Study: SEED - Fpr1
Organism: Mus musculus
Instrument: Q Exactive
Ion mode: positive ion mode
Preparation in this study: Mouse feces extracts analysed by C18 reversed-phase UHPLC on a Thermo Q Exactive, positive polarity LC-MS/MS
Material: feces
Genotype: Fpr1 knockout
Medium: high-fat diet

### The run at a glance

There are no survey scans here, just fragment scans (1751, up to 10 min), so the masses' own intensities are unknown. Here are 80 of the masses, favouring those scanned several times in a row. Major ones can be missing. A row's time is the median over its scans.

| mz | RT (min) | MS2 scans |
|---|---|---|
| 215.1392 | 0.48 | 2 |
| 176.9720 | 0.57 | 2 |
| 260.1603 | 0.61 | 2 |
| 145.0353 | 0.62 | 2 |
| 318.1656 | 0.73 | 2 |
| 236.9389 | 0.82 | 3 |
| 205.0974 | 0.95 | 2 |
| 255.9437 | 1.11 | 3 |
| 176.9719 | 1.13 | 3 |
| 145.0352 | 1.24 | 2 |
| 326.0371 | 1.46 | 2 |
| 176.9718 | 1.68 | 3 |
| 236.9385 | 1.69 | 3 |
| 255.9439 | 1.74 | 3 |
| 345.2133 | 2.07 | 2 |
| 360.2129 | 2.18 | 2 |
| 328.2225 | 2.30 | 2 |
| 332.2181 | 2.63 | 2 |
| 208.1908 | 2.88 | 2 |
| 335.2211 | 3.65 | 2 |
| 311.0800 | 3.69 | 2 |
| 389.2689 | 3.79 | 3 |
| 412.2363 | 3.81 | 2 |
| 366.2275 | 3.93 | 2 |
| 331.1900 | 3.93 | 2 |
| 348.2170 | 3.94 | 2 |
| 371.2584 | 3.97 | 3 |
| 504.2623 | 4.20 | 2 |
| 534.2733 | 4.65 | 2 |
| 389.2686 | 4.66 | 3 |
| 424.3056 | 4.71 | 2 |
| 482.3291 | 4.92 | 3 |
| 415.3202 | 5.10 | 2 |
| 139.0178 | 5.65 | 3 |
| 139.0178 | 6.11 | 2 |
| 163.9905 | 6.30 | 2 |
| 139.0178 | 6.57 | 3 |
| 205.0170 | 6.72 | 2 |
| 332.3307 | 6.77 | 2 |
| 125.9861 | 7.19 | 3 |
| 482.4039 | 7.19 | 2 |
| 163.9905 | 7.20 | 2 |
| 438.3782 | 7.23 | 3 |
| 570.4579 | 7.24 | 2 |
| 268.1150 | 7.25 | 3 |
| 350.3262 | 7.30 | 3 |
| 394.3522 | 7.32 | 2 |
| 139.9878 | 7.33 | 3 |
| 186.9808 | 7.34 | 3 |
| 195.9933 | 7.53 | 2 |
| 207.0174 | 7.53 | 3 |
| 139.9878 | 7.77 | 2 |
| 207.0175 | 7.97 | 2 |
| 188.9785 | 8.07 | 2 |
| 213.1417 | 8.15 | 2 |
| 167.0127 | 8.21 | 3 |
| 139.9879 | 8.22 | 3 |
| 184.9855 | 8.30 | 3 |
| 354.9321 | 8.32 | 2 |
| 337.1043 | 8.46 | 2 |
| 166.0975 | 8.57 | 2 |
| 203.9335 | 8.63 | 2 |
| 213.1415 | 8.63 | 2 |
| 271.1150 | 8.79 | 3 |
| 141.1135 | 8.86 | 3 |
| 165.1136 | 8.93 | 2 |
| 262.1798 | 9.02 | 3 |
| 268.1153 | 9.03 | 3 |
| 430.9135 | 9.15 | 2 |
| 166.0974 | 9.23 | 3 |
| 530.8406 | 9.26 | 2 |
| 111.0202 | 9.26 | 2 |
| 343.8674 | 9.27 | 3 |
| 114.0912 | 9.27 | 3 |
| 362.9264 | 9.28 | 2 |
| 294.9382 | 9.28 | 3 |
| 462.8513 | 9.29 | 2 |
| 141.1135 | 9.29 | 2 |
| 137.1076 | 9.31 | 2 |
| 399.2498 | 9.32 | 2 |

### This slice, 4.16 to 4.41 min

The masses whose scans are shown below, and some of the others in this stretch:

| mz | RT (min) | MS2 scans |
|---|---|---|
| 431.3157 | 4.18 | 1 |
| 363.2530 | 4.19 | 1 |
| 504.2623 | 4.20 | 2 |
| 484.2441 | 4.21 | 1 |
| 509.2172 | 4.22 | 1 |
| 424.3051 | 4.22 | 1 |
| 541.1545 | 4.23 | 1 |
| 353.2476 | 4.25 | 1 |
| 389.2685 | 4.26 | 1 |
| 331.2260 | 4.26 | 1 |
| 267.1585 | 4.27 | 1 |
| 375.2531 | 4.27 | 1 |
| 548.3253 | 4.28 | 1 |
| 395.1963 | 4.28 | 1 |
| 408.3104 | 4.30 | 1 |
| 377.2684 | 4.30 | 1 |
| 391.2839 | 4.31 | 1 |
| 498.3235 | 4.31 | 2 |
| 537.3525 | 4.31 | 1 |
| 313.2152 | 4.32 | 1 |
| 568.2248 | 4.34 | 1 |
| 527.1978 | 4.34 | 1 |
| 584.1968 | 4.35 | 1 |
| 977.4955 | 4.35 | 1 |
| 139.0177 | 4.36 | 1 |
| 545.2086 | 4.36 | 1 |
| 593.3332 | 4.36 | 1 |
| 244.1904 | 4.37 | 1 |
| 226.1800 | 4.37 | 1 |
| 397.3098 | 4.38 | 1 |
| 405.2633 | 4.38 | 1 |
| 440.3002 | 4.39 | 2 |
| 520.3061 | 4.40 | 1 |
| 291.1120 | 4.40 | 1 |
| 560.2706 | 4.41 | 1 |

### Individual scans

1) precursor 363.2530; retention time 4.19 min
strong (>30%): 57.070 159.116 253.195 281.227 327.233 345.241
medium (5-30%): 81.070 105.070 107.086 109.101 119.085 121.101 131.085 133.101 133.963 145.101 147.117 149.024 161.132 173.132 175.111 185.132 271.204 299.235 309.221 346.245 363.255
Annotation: Composition C22H35O4+; not identified further. Class: Steroids and steroid derivatives.
Peak formulas, by exact mass: 57.070 = C4H9+; 81.070 = C6H9+; 105.070 = C8H9+; 107.086 = C8H11+; 109.101 = C8H13+; 119.085 = C9H11+; 121.101 = C9H13+; 131.085 = C10H11+; 133.101 = C10H13+; 145.101 = C11H13+; 147.117 = C11H15+; 149.024 = C8H5O3+; 159.116 = C12H15+; 161.132 = C12H17+; 173.132 = C13H17+; 185.132 = C14H17+; 253.195 = C19H25+; 281.227 = C21H29+; 309.221 = C22H29O+ (3 H2O lost); 327.233 = C22H31O2+ (2 H2O lost); 345.241 = C22H33O3+ (H2O lost); 363.255 = C22H35O4+ (precursor)

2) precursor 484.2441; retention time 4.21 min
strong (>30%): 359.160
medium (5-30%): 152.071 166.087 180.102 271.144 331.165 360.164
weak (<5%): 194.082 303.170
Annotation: Likely formula C26H33N3O6 ([M+H]+, ion C26H34N3O6+). Class: Tetrapyrroles and derivatives.
Peak formulas, by exact mass: 152.071 = C8H10NO2+; 166.087 = C9H12NO2+; 180.102 = C10H14NO2+; 194.082 = C10H12NO3+; 271.144 = C16H19N2O2+; 303.170 = C17H23N2O3+; 331.165 = C18H23N2O4+; 359.160 = C19H23N2O5+

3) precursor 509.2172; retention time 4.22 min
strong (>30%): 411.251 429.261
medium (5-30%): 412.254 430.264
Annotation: Likely formula C24H38O8S ([M+Na]+, ion C24H38NaO8S+).
Chance of each structure for C24H38O8S [M+Na]+: CC(CCC(=O)O)C1CCC2C3C(O)CC4CC(OS(=O)(=O)O)CCC4(C)C3CC(=O)C12C (in silico): 0.13; CC(CCC(=O)O)C1CCC2C3C(OS(=O)(=O)O)CC4CC(=O)CCC4(C)C3CC(O)C12C: 0.13; CC(CCC(=O)O)C1CCC2C3C(=O)CC4CC(O)CCC4(C)C3CC(OS(=O)(=O)O)C12C (in silico): 0.03; none of these: 0.71
Peak formulas, by exact mass: 411.251 = C24H36NaO4+ (H2O4S lost); 429.261 = C24H38NaO5+ (SO3 lost)

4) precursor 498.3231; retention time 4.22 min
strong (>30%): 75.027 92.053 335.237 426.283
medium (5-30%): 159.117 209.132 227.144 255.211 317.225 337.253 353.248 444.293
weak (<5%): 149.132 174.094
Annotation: Likely formula C27H47NO5S ([M+H]+, ion C27H48NO5S+).
Chance of each structure for C27H47NO5S [M+H]+: CSCCNC(=O)CCC(C)C1CCC2C3C(O)C(O)C4CC(O)CCC4(C)C3CC(O)C12C (in silico): 0.14; CSCCNC(=O)CCC(C)C1CCC2C3C(O)CC4(O)CC(O)CCC4(C)C3CC(O)C12C (in silico): 0.03; none of these: 0.83
Peak formulas, by exact mass: 75.027 = C3H7S+; 92.053 = C3H10NS+; 149.132 = C11H17+; 159.117 = C12H15+; 174.094 = C8H16NOS+; 209.132 = C16H17+; 227.144 = C16H19O+; 255.211 = C19H27+; 317.225 = C24H29+; 335.237 = C24H31O+; 337.253 = C24H33O+; 353.248 = C24H33O2+; 426.283 = C27H40NOS+; 444.293 = C27H42NO2S+ (3 H2O lost)

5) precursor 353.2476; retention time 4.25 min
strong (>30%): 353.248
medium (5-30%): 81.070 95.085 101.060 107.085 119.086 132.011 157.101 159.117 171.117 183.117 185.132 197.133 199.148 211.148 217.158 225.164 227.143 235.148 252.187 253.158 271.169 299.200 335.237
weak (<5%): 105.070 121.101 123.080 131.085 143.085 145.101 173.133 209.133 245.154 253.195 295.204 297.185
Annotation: Tentative composition C24H33O2+. May be an in-source fragment.
Peak formulas, by exact mass: 81.070 = C6H9+; 95.085 = C7H11+; 101.060 = C5H9O2+; 105.070 = C8H9+; 107.085 = C8H11+; 119.086 = C9H11+; 121.101 = C9H13+; 123.080 = C8H11O+; 131.085 = C10H11+; 143.085 = C11H11+; 145.101 = C11H13+; 157.101 = C12H13+; 159.117 = C12H15+; 171.117 = C13H15+; 173.133 = C13H17+; 183.117 = C14H15+; 185.132 = C14H17+; 197.133 = C15H17+; 199.148 = C15H19+; 209.133 = C16H17+; 211.148 = C16H19+; 217.158 = C15H21O+; 225.164 = C17H21+; 227.143 = C16H19O+; 235.148 = C18H19+; 245.154 = C16H21O2+; 252.187 = C19H24+•; 253.158 = C18H21O+; 253.195 = C19H25+; 271.169 = C18H23O2+ (C6H10 lost); 297.185 = C20H25O2+ (C4H8 lost); 299.200 = C20H27O2+ (C4H6 lost); 335.237 = C24H31O+ (H2O lost); 353.248 = C24H33O2+ (precursor)

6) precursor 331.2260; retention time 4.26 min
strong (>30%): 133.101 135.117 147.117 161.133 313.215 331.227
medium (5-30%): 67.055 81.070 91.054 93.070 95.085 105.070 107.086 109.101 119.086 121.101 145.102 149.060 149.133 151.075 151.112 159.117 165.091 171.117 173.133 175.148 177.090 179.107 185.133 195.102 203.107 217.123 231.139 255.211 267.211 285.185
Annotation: Composition C21H31O3+; not identified further.
Peak formulas, by exact mass: 67.055 = C5H7+; 81.070 = C6H9+; 91.054 = C7H7+; 93.070 = C7H9+; 95.085 = C7H11+; 105.070 = C8H9+; 107.086 = C8H11+; 109.101 = C8H13+; 119.086 = C9H11+; 121.101 = C9H13+; 133.101 = C10H13+; 135.117 = C10H15+; 145.102 = C11H13+; 147.117 = C11H15+; 149.060 = C9H9O2+; 149.133 = C11H17+; 151.075 = C9H11O2+; 151.112 = C10H15O+; 159.117 = C12H15+; 161.133 = C12H17+; 165.091 = C10H13O2+; 171.117 = C13H15+; 173.133 = C13H17+; 175.148 = C13H19+; 177.090 = C11H13O2+; 179.107 = C11H15O2+; 185.133 = C14H17+; 195.102 = C11H15O3+; 203.107 = C13H15O2+; 217.123 = C14H17O2+; 231.139 = C15H19O2+; 255.211 = C19H27+ (C2H4O3 lost); 267.211 = C20H27+ (CH2O2 + H2O lost); 285.185 = C19H25O2+ (C2H6O lost); 313.215 = C21H29O2+ (H2O lost); 331.227 = C21H31O3+ (precursor)

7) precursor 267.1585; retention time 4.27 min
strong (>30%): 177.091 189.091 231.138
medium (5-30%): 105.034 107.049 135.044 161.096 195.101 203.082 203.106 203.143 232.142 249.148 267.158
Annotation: Likely formula C15H22O4 ([M+H]+, ion C15H23O4+).
Peak formulas, by exact mass: 105.034 = C7H5O+; 107.049 = C7H7O+; 135.044 = C8H7O2+; 161.096 = C11H13O+; 177.091 = C11H13O2+ (C4H10O2 lost); 189.091 = C12H13O2+; 195.101 = C11H15O3+ (C4H8O lost); 203.106 = C13H15O2+; 203.143 = C14H19O+ (CH2O2 + H2O lost); 231.138 = C15H19O2+ (2 H2O lost); 249.148 = C15H21O3+ (H2O lost); 267.158 = C15H23O4+ (precursor)

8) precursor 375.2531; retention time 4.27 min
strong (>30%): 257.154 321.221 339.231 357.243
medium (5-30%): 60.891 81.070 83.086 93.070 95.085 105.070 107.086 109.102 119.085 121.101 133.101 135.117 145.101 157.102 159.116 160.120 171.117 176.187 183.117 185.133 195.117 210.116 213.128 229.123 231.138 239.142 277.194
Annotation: Composition C23H35O4+; not identified further.
Chance of each structure: CC(CC(=O)O)C1CCC2C3C(=O)CC4CC(O)CCC4(C)C3CC(O)C12C as [M+H-H2O]+: 0.40; CC12CCC(O)CC1CCC1C2CC(O)C2(C)C(C3=CC(=O)OC3)CCC12 as [M+H]+: 0.07; Digitoxigenin, CC12CCC(O)CC1CCC1C2CCC2(C)C(C3=CC(=O)OC3)CCC12O as [M+H]+: 0.04; CC12CCC(O)CC1CC(=O)C1C2CC(O)C2(C)C(CCCC(=O)O)CCC12 as [M+H-H2O]+: 0.03; none of these: 0.46
Peak formulas, by exact mass: 81.070 = C6H9+; 83.086 = C6H11+; 93.070 = C7H9+; 95.085 = C7H11+; 105.070 = C8H9+; 107.086 = C8H11+; 109.102 = C8H13+; 119.085 = C9H11+; 121.101 = C9H13+; 133.101 = C10H13+; 135.117 = C10H15+; 145.101 = C11H13+; 157.102 = C12H13+; 159.116 = C12H15+; 171.117 = C13H15+; 183.117 = C14H15+; 185.133 = C14H17+; 195.117 = C15H15+; 213.128 = C15H17O+; 229.123 = C15H17O2+; 231.138 = C15H19O2+; 257.154 = C17H21O2+; 321.221 = C23H29O+ (3 H2O lost); 339.231 = C23H31O2+ (2 H2O lost); 357.243 = C23H33O3+ (H2O lost)

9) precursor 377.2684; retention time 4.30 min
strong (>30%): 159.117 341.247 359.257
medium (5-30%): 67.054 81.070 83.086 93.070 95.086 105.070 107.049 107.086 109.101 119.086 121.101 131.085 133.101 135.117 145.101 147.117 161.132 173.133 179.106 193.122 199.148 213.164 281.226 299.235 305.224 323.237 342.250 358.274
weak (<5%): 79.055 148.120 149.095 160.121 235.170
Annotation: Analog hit: cholic acid | CC(CCC(=O)O)C1CCC2C3C(O)CC4CC(O)CCC4(C)C3CC(O)C12C | [M+H-H2O]+ | delta -14.0157 | -CH2. Ion formula C23H37O4+. Treat the relationship as a lead only.
Peak formulas, by exact mass: 67.054 = C5H7+; 79.055 = C6H7+; 81.070 = C6H9+; 83.086 = C6H11+; 93.070 = C7H9+; 95.086 = C7H11+; 105.070 = C8H9+; 107.086 = C8H11+; 109.101 = C8H13+; 119.086 = C9H11+; 121.101 = C9H13+; 131.085 = C10H11+; 133.101 = C10H13+; 135.117 = C10H15+; 145.101 = C11H13+; 147.117 = C11H15+; 159.117 = C12H15+; 161.132 = C12H17+; 173.133 = C13H17+; 179.106 = C11H15O2+; 193.122 = C12H17O2+; 199.148 = C15H19+; 213.164 = C16H21+; 323.237 = C23H31O+ (3 H2O lost); 341.247 = C23H33O2+ (2 H2O lost); 359.257 = C23H35O3+ (H2O lost)

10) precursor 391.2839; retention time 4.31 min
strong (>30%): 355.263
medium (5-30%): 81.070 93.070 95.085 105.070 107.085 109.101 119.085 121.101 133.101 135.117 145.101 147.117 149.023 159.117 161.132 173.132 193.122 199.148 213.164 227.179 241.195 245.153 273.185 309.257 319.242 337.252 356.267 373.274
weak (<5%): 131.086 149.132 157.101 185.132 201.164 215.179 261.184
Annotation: C24H40O5, seen as [M+H-H2O]+. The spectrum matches cholic acid, CC(CCC(=O)O)C1CCC2C3C(O)CC4CC(O)CCC4(C)C3CC(O)C12C (MSI level 2). The isomer 1,3,12-Trihydroxycholan-24-oic acid (CC(CCC(=O)O)C1CCC2C3CCC4CC(O)CC(O)C4(C)C3CC(O)C12C) fits about as well.
Peak formulas, by exact mass: 81.070 = C6H9+; 93.070 = C7H9+; 95.085 = C7H11+; 105.070 = C8H9+; 107.085 = C8H11+; 109.101 = C8H13+; 119.085 = C9H11+; 121.101 = C9H13+; 131.086 = C10H11+; 133.101 = C10H13+; 135.117 = C10H15+; 145.101 = C11H13+; 147.117 = C11H15+; 149.023 = C8H5O3+; 149.132 = C11H17+; 157.101 = C12H13+; 159.117 = C12H15+; 161.132 = C12H17+; 173.132 = C13H17+; 185.132 = C14H17+; 193.122 = C12H17O2+; 199.148 = C15H19+; 201.164 = C15H21+; 213.164 = C16H21+; 215.179 = C16H23+; 227.179 = C17H23+; 241.195 = C18H25+; 245.153 = C16H21O2+; 309.257 = C23H33+; 319.242 = C24H31+; 337.252 = C24H33O+ (3 H2O lost); 355.263 = C24H35O2+ (2 H2O lost); 373.274 = C24H37O3+ (H2O lost)

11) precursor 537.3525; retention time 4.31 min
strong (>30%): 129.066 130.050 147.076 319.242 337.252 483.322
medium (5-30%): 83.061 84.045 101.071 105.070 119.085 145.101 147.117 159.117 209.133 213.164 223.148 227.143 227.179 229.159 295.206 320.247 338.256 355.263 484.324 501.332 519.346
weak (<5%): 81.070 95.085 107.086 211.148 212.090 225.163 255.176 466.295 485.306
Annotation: [M+H]+ of Gln-CA (C29H48N2O7); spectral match. CC(CCC(=O)NC(CCC(N)=O)C(=O)O)C1CCC2C3C(O)CC4CC(O)CCC4(C)C3CC(O)C12C The spectrum does not separate it from Gln-aMCA (CC(CCC(=O)NC(CCC(N)=O)C(=O)O)C1CCC2C3C(O)C(O)C4CC(O)CCC4(C)C3CCC12C).
Peak formulas, by exact mass: 81.070 = C6H9+; 83.061 = C4H7N2+; 84.045 = C4H6NO+; 95.085 = C7H11+; 101.071 = C4H9N2O+; 107.086 = C8H11+; 119.085 = C9H11+; 129.066 = C5H9N2O2+; 130.050 = C5H8NO3+; 145.101 = C11H13+; 147.076 = C5H11N2O3+; 147.117 = C11H15+; 159.117 = C12H15+; 209.133 = C16H17+; 211.148 = C16H19+; 213.164 = C16H21+; 223.148 = C17H19+; 225.163 = C17H21+; 227.143 = C16H19O+; 227.179 = C17H23+; 229.159 = C16H21O+; 295.206 = C21H27O+; 355.263 = C24H35O2+; 466.295 = C29H40NO4+; 483.322 = C29H43N2O4+ (3 H2O lost); 501.332 = C29H45N2O5+ (2 H2O lost)

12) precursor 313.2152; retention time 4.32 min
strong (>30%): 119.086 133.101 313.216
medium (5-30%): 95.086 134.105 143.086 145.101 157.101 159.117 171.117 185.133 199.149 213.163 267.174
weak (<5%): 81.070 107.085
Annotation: Composition C21H29O2+; not identified further.
Peak formulas, by exact mass: 81.070 = C6H9+; 95.086 = C7H11+; 107.085 = C8H11+; 119.086 = C9H11+; 133.101 = C10H13+; 143.086 = C11H11+; 145.101 = C11H13+; 157.101 = C12H13+; 159.117 = C12H15+; 171.117 = C13H15+; 185.133 = C14H17+; 199.149 = C15H19+; 213.163 = C16H21+; 267.174 = C19H23O+ (C2H6O lost); 313.216 = C21H29O2+ (precursor)

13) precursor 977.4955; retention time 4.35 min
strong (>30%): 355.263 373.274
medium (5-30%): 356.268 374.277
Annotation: Composition C48H81O16S2+; not identified further.
Chance of each structure for C24H40O8S [2M+H]+: Cholic acid 3-sulfate, CC(CCC(=O)O)C1CCC2C3C(O)CC4CC(OS(=O)(=O)O)CCC4(C)C3CC(O)C12C: 0.13; none of these: 0.87
Peak formulas, by exact mass: 355.263 = C24H35O2+; 373.274 = C24H37O3+

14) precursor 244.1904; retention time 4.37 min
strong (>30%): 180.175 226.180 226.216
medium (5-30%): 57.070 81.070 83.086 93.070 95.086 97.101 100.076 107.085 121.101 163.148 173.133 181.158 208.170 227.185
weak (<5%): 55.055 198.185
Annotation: Likely formula C13H25NO3 ([M+H]+, ion C13H26NO3+).
Chance of each structure for C13H25NO3 [M+H]+: 13-amino-13-oxotridecanoic acid, NC(=O)CCCCCCCCCCCC(=O)O (in silico): 0.21; none of these: 0.79
Peak formulas, by exact mass: 55.055 = C4H7+; 57.070 = C4H9+; 81.070 = C6H9+; 83.086 = C6H11+; 93.070 = C7H9+; 95.086 = C7H11+; 97.101 = C7H13+; 100.076 = C5H10NO+; 107.085 = C8H11+; 121.101 = C9H13+; 163.148 = C12H19+; 173.133 = C13H17+; 180.175 = C12H22N+ (CH2O2 + H2O lost); 181.158 = C12H21O+ (CH5NO2 lost); 198.185 = C12H24NO+ (CH2O2 lost); 208.170 = C13H22NO+ (2 H2O lost); 226.180 = C13H24NO2+ (H2O lost)

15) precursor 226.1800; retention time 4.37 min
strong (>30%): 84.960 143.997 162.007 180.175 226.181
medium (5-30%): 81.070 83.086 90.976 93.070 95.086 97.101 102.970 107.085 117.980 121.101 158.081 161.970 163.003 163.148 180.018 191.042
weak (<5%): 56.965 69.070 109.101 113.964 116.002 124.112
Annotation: Appears at about the same time as scan 14, and the two masses fit one molecule, C13H25NO3, as [M+H]+ there and [M+H-H2O]+ here. That would make the ion C13H24NO2+.

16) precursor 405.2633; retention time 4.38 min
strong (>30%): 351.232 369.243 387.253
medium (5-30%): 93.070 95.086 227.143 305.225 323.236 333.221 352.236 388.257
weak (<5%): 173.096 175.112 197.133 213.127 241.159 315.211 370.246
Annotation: Likely formula C24H36O5 ([M+H]+, ion C24H37O5+).
Chance of each structure for C24H36O5 [M+H]+: 12alpha-hydroxy-3,7-diketocholanic acid, CC(CCC(=O)O)C1CCC2C3C(=O)CC4CC(=O)CCC4(C)C3CC(O)C12C: 0.15; 3alpha,12alpha-Dihydroxy-6-oxo-5beta-chol-7-en-24-oic Acid, CC(CCC(=O)O)C1CCC2C3=CC(=O)C4CC(O)CCC4(C)C3CC(O)C21C: 0.09; 6,7-diketolithocholic acid, CC(CCC(=O)O)C1CCC2C3C(=O)C(=O)C4CC(O)CCC4(C)C3CCC12C: 0.04; 3alpha-Hydroxy-1,7-dioxo-5beta-cholan-24-oic Acid, CC(CCC(=O)O)C1CCC2C3C(=O)CC4CC(O)CC(=O)C4(C)C3CCC12C: 0.04; 2beta,3beta-Dihydroxy-6-oxo-5alpha-chol-7-en-24-oic acid, CC(CCC(=O)O)C1CCC2C3=CC(=O)C4CC(O)C(O)CC4(C)C3CCC21C: 0.03; none of these: 0.65
Peak formulas, by exact mass: 93.070 = C7H9+; 95.086 = C7H11+; 173.096 = C12H13O+; 175.112 = C12H15O+; 197.133 = C15H17+; 213.127 = C15H17O+; 227.143 = C16H19O+; 241.159 = C17H21O+; 305.225 = C23H29+; 315.211 = C24H27+; 323.236 = C23H31O+; 333.221 = C24H29O+; 351.232 = C24H31O2+ (3 H2O lost); 369.243 = C24H33O3+ (2 H2O lost); 387.253 = C24H35O4+ (H2O lost)

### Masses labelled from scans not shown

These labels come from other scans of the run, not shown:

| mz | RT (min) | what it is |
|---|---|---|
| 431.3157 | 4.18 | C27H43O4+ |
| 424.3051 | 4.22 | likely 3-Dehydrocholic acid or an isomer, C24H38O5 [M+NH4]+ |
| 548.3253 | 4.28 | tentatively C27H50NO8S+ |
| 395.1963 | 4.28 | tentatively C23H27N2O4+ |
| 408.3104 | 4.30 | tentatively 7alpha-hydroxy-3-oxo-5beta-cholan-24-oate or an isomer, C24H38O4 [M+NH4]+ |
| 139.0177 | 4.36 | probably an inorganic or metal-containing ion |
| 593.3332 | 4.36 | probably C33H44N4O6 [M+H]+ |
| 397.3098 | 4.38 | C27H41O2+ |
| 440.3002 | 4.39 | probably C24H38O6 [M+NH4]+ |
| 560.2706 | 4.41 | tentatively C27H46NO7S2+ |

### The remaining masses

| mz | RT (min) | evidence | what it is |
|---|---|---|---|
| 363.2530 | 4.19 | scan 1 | C22H35O4+ |
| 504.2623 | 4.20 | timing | probably [M+NH4]+ of the molecule that gives 509.2172 (C24H38O8S) |
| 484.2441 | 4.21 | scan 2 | probably C26H33N3O6 [M+H]+ |
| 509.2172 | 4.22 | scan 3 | probably C24H38O8S [M+Na]+ |
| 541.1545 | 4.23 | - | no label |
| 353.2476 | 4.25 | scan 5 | tentatively C24H33O2+ |
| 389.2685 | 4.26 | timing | probably [M+H-H2O]+ of the molecule that gives 424.3051 (likely 3-Dehydrocholic acid or an isomer) |
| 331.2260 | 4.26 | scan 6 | C21H31O3+ |
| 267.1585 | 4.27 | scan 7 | probably C15H22O4 [M+H]+ |
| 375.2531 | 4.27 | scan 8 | C23H35O4+ |
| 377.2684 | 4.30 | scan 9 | C23H37O4+ |
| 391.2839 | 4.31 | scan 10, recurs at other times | putatively cholic acid or an isomer, C24H40O5 [M+H-H2O]+ (perhaps background, or a peak's tail) |
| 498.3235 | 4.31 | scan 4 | probably C27H47NO5S [M+H]+ |
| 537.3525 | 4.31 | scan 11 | putatively Gln-CA or an isomer, C29H48N2O7 [M+H]+ |
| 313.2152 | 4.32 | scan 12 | C21H29O2+ |
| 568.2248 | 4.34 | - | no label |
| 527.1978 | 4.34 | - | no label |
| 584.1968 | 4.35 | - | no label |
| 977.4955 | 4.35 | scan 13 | C48H81O16S2+ |
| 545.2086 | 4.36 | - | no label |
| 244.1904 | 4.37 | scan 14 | probably C13H25NO3 [M+H]+ |
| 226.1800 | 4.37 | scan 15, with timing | probably [M+H-H2O]+ of the molecule that gives 244.1904 (C13H25NO3) |
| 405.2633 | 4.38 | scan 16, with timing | probably [M+H-H2O]+ of the molecule that gives 440.3002 (C24H38O6) |
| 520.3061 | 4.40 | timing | probably [M+Na]+ of the molecule that gives 498.3235 (C27H47NO5S) |
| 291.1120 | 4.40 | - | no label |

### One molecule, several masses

- At 4.22 min, 2 masses probably come from one molecule, C24H38O8S: 509.2172 [M+Na]+ and 504.2623 [M+NH4]+.
- At 4.22 min, 2 masses probably come from one molecule, likely 3-Dehydrocholic acid or an isomer (C24H38O5): 424.3051 [M+NH4]+ and 389.2685 [M+H-H2O]+.
- At 4.31 min, 2 masses probably come from one molecule, C27H47NO5S: 498.3235 [M+H]+ and 520.3061 [M+Na]+.
- At 4.37 min, 2 masses probably come from one molecule, C13H25NO3: 244.1904 [M+H]+ and 226.1800 [M+H-H2O]+.
- At 4.39 min, 2 masses probably come from one molecule, C24H38O6: 440.3002 [M+NH4]+ and 405.2633 [M+H-H2O]+.